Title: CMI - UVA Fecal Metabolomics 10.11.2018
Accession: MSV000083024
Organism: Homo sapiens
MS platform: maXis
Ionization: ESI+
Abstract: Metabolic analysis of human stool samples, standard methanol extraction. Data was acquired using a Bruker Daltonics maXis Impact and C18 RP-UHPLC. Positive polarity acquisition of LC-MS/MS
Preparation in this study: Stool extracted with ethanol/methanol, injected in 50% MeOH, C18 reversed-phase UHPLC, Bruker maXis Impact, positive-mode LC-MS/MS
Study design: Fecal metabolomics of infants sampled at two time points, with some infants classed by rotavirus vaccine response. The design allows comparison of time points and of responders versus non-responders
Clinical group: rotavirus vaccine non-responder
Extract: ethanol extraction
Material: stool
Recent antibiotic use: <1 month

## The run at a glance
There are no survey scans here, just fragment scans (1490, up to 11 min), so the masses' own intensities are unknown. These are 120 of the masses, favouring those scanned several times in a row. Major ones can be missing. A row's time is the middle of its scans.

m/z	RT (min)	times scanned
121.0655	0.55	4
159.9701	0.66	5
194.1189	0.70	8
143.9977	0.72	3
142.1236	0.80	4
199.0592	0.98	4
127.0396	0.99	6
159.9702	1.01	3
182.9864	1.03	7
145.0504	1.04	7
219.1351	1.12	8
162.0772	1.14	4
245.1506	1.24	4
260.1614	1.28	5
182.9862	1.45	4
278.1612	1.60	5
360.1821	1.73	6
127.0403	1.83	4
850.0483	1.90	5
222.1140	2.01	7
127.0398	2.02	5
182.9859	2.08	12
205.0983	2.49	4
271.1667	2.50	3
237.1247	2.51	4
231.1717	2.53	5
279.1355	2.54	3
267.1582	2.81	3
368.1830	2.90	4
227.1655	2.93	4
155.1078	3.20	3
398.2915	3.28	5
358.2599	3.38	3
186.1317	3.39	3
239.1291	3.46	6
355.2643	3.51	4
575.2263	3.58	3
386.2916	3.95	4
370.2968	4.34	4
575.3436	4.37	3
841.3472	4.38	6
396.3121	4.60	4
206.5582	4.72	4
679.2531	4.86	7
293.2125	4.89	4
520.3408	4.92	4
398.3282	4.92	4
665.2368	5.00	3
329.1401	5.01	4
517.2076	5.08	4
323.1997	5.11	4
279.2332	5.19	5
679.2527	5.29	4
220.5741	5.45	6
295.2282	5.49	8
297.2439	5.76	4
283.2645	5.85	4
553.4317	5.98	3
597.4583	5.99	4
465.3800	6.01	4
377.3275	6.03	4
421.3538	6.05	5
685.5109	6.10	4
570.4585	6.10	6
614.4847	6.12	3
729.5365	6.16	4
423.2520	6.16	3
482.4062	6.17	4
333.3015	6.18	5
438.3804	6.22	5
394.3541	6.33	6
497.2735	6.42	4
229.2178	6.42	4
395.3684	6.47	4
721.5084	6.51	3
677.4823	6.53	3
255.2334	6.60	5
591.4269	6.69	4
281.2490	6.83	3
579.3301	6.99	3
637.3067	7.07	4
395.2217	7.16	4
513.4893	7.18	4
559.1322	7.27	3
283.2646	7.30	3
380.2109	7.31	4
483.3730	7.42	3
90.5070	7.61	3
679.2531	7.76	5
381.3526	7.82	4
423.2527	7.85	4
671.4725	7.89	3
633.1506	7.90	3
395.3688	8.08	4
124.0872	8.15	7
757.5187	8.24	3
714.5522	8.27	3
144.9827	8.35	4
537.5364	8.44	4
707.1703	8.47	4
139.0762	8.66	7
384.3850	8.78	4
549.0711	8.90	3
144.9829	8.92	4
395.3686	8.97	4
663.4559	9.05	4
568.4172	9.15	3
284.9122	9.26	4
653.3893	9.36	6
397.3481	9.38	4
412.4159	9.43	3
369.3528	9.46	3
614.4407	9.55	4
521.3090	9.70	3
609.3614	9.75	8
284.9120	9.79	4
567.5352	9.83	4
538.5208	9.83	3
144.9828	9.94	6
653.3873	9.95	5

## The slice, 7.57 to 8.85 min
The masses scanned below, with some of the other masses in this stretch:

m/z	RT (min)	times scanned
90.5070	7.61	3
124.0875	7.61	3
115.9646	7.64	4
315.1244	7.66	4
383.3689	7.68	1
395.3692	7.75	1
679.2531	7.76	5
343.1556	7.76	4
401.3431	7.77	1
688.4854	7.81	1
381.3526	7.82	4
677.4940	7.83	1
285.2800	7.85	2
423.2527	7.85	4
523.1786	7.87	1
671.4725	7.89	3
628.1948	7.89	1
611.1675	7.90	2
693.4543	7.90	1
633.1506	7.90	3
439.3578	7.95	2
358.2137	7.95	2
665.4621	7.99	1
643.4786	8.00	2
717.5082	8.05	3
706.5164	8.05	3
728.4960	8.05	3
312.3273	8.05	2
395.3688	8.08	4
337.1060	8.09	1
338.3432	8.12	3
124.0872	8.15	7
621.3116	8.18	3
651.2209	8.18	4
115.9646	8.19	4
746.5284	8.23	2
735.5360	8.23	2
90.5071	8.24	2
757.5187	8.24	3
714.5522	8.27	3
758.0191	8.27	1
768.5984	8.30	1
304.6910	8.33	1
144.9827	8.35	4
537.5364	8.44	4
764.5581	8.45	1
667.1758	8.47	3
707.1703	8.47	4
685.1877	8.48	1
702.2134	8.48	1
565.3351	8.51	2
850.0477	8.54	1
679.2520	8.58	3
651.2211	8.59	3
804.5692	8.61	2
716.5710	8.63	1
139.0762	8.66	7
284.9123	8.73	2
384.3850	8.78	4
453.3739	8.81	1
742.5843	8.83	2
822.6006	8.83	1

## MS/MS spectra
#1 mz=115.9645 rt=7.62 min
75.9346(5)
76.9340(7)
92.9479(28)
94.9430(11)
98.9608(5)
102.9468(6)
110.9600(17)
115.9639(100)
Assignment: Reads as inorganic or metal-containing ion. (p = 0.80)

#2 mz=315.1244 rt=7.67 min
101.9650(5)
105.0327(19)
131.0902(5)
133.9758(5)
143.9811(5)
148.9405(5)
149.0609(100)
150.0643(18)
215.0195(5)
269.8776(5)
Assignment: [M+H]+ of C18H18O5; best candidate, uncertain: Diethylene glycol dibenzoate, O=C(OCCOCCOC(=O)c1ccccc1)c1ccccc1. A better scan would help confirm this. (p = 0.62).
Peak formulas, by exact mass:
  m/z 149.0609 C9H9O2+
Candidates for C18H18O5 [M+H]+, with the chance of each:
  0.62 Diethylene glycol dibenzoate, O=C(OCCOCCOC(=O)c1ccccc1)c1ccccc1
  0.38 not listed

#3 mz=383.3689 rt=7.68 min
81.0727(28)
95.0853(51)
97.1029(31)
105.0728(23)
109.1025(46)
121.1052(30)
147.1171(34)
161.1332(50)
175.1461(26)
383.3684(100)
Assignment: Best ion formula, uncertain: C28H47+. Some main peaks are unassigned, so the spectrum may be mixed.

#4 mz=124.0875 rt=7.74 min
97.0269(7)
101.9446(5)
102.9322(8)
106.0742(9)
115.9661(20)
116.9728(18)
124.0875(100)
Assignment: Best ion formula, uncertain: C6H10N3+. A better scan would help confirm this.

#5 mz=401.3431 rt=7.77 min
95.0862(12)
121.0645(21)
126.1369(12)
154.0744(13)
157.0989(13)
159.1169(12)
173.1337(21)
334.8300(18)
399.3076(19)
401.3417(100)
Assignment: Composition C27H45O2+; not identified further.

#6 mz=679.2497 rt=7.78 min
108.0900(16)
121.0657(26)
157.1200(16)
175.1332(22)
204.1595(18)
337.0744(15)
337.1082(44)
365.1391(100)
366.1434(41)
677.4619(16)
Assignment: Best ion formula, uncertain: C36H35N6O8+. A better scan would help confirm this. (p = 0.57).
Peak formulas, by exact mass:
  m/z 121.0657 C8H9O+
  m/z 175.1332 C9H19O3+
  m/z 204.1595 C10H22NO3+

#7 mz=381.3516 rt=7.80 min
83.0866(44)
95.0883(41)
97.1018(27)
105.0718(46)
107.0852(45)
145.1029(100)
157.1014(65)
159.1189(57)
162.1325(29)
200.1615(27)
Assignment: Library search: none. No formula scored well. By mass alone: 157.1014 C12H13+, 107.0852 C8H11+, 97.1018 C7H13+, 83.0866 C6H11+.

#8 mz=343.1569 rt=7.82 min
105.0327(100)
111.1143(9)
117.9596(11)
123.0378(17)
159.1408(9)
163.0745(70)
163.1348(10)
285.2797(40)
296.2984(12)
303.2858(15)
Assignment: Composition C20H23O5+; not identified further. A better scan would help confirm this.

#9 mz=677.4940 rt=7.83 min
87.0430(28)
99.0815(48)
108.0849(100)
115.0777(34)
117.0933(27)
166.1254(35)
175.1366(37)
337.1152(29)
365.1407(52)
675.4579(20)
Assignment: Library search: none. No formula scored well. By mass alone: 99.0815 C6H11O+.

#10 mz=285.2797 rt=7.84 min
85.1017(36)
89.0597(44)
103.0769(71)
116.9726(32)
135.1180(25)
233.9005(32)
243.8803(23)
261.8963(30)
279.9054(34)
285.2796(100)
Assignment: Composition C18H37O2+; not identified further. Some main peaks are unassigned, so the spectrum may be mixed.

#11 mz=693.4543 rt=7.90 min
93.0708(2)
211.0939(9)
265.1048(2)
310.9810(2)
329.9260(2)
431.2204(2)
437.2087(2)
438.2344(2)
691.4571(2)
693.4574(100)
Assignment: Composition C37H66NaO10+; not identified further. A better scan would help confirm this.

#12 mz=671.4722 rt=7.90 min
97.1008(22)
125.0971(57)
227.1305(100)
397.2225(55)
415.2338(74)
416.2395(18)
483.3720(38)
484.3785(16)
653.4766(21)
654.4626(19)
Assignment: Composition C37H67O10+; not identified further. (p = 0.97). Class: Glycerolipids. A better scan would help confirm this.
Peak formulas, by exact mass:
  m/z 97.1008 C7H13+
  m/z 125.0971 C8H13O+
  m/z 397.2225 C21H33O7+
  m/z 415.2338 C21H35O8+
  m/z 483.3720 C28H51O6+

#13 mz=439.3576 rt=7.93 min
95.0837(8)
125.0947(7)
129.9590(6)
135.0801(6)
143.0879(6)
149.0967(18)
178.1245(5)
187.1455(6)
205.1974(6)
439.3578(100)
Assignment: Best ion formula, uncertain: C30H47O2+.

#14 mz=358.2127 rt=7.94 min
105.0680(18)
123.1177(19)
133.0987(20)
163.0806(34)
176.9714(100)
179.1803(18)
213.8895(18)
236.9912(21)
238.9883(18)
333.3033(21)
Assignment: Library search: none. No formula scored well. By mass alone: 123.1177 C9H15+.

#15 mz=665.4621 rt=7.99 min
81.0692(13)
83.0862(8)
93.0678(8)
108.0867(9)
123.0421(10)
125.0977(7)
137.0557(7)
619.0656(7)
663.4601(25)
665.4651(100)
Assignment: Best ion formula, uncertain: C36H66NaO9+. Another ion of the same compound would help confirm this.

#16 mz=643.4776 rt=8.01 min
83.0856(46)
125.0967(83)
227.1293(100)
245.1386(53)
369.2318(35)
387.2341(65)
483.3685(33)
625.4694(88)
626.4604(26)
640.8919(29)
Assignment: Best ion formula, uncertain: C36H67O9+. A better scan would help confirm this.

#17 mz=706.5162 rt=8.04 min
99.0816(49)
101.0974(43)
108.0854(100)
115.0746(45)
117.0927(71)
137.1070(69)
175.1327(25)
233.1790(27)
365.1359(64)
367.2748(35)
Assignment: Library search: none. No formula scored well. By mass alone: 101.0974 C6H13O+, 99.0816 C6H11O+.

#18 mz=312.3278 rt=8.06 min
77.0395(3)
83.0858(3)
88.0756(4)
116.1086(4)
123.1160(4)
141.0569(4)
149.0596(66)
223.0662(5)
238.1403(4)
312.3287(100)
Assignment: Best ion formula, uncertain: C20H42NO+. A better scan would help confirm this.

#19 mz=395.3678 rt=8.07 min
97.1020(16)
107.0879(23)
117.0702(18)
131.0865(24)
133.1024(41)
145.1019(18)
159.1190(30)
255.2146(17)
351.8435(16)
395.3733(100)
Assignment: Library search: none. No formula scored well. By mass alone: 145.1019 C11H13+, 133.1024 C10H13+, 131.0865 C10H11+, 117.0702 C9H9+, 97.1020 C7H13+.

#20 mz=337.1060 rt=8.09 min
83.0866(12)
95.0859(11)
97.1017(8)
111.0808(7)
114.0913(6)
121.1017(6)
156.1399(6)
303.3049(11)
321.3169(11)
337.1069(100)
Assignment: Best ion formula, uncertain: C18H18NaO5+. A better scan would help confirm this.

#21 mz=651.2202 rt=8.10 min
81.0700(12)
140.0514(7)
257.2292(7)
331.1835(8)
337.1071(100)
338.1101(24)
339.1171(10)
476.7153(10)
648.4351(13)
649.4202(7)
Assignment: Best ion formula, uncertain: C36H36NaO10+. A better scan would help confirm this. (p = 0.72).
Peak formulas, by exact mass:
  m/z 81.0700 C6H9+

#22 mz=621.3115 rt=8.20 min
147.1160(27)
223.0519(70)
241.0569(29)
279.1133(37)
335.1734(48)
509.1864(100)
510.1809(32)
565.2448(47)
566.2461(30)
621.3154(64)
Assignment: Composition C33H51O7P2+; not identified further. A better scan would help confirm this.

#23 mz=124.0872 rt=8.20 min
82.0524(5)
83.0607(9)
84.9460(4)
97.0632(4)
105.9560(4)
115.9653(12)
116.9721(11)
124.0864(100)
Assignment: Composition C6H10N3+; not identified further. A better scan would help confirm this.

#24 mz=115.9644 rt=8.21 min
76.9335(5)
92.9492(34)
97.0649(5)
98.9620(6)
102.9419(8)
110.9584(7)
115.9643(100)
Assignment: Reads as inorganic or metal-containing ion. (p = 0.80)

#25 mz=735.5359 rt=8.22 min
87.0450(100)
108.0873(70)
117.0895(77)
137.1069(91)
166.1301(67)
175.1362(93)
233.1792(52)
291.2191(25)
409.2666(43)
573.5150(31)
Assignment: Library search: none. No formula scored well. By mass alone: 87.0450 C4H7O2+.

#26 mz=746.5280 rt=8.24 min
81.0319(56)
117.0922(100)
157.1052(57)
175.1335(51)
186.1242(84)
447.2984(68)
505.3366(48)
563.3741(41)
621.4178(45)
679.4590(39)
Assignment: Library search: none. No formula scored well. By mass alone: 117.0922 C6H13O2+.

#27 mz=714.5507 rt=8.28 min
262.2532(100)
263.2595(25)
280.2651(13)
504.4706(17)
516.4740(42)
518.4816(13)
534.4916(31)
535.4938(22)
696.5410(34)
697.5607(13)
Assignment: Probably HexCer 34:2;O3, C40H75NO9, as [M+H]+. (p = 0.75).
Peak formulas, by exact mass:
  m/z 262.2532 C18H32N+
  m/z 280.2651 C18H34NO+
  m/z 504.4706 C37H60+•
  m/z 518.4816 C30H64NO5+
  m/z 534.4916 C34H64NO3+
  m/z 696.5410 C40H74NO8+ (H2O lost)

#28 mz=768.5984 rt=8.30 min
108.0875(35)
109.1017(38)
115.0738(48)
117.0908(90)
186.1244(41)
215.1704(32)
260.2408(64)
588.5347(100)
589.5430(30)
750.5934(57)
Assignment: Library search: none. No formula scored well. Mass differences fit C6H12O6 to 588.5347. By mass alone: 109.1017 C8H13+.

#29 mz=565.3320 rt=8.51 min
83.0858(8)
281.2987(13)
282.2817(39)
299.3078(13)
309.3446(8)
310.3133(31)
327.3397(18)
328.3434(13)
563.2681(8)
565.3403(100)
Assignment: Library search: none. No formula scored well. By mass alone: 83.0858 C6H11+.

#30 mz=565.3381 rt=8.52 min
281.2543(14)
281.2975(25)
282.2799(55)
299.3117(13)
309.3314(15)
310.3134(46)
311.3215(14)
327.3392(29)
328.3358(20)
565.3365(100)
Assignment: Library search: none. No formula scored well.

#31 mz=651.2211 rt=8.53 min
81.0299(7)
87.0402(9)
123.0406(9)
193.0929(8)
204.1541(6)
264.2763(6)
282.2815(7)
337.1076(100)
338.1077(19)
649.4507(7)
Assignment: Best ion formula, uncertain: C36H36NaO10+. A better scan would help confirm this. (p = 0.81)

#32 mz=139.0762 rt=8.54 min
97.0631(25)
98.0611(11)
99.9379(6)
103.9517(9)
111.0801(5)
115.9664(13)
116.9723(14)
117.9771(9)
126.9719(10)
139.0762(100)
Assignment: C8H11O2+; most likely C8H10O2 as [M+H]+. No structure assigned.

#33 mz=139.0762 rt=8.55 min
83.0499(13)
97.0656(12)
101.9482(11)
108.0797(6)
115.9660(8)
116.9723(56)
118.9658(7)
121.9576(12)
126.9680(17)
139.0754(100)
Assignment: C8H11O2+; most likely C8H10O2 as [M+H]+. No structure assigned.

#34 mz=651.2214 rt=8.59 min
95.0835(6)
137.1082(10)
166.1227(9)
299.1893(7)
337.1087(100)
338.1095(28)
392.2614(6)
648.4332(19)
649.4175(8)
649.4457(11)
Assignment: Best ion formula, uncertain: C36H36NaO10+. A better scan would help confirm this. (p = 0.84).
Peak formulas, by exact mass:
  m/z 337.1087 C20H17O5+

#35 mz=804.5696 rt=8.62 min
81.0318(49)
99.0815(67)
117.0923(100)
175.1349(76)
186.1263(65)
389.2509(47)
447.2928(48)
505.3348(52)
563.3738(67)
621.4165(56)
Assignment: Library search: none. No formula scored well. By mass alone: 117.0923 C6H13O2+, 99.0815 C6H11O+.

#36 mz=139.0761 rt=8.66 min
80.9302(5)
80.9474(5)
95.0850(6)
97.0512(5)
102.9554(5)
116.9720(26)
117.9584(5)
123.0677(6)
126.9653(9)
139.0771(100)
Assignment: Best ion formula, uncertain: C8H11O2+.

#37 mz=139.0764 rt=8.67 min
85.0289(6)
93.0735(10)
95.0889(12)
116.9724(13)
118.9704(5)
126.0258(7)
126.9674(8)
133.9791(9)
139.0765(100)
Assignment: Composition C8H11O2+; not identified further. A better scan would help confirm this.

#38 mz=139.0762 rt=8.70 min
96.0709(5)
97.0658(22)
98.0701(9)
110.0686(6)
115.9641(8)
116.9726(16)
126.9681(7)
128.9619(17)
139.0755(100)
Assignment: C8H11O2+; most likely C8H10O2 as [M+H]+. No structure assigned.

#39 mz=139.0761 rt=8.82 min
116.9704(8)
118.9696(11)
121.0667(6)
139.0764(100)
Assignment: Best ion formula, uncertain: C8H11O2+.

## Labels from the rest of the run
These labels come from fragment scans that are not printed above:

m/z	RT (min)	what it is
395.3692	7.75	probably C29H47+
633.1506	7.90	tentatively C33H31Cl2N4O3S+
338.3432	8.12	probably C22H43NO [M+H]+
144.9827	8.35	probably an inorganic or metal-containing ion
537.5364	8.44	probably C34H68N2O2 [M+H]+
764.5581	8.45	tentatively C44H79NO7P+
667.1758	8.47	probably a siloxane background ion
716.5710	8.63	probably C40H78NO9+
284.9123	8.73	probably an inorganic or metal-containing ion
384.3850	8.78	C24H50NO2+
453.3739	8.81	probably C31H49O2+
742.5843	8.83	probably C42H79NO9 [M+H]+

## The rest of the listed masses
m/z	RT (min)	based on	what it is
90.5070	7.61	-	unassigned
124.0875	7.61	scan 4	tentatively C6H10N3+
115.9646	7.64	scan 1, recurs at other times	probably an inorganic or metal-containing ion (perhaps background, or a peak's tail)
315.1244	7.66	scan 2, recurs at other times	tentatively Diethylene glycol dibenzoate, C18H18O5 [M+H]+, usually a lab contaminant (perhaps background, or a peak's tail)
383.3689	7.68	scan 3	tentatively C28H47+ (the spectrum may be mixed)
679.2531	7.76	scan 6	tentatively C36H35N6O8+
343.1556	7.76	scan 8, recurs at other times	probably C20H23O5+ (perhaps background, or a peak's tail)
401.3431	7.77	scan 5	probably C27H45O2+
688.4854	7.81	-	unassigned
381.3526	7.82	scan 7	unassigned
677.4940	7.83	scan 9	unassigned
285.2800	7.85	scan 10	probably C18H37O2+ (the spectrum may be mixed)
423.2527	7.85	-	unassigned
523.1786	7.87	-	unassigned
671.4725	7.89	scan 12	probably C37H67O10+
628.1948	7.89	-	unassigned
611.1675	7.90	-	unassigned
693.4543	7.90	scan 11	probably C37H66NaO10+
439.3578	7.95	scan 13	tentatively C30H47O2+
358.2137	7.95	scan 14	unassigned
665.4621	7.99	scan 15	tentatively C36H66NaO9+
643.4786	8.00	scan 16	tentatively C36H67O9+
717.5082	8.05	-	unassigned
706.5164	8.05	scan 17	unassigned
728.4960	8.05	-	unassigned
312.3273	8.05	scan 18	tentatively C20H42NO+
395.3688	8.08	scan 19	unassigned
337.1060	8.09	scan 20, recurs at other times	tentatively C18H18NaO5+ (perhaps background, or a peak's tail)
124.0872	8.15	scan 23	probably C6H10N3+
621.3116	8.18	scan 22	probably C33H51O7P2+
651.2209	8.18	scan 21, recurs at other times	tentatively C36H36NaO10+ (perhaps background, or a peak's tail)
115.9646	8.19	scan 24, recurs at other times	probably an inorganic or metal-containing ion (perhaps background, or a peak's tail)
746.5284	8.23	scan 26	unassigned
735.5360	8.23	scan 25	unassigned
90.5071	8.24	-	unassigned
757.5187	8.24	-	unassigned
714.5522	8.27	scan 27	likely HexCer 34:2;O3, C40H75NO9 [M+H]+
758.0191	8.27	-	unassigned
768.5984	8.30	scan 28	unassigned
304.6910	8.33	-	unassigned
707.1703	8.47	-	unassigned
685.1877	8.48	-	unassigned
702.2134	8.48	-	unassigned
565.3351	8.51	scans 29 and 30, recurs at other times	unassigned (perhaps background, or a peak's tail)
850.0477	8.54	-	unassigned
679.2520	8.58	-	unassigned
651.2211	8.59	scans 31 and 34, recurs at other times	tentatively C36H36NaO10+ (perhaps background, or a peak's tail)
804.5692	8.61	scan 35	unassigned
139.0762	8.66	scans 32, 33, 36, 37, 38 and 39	probably C8H10O2 [M+H]+
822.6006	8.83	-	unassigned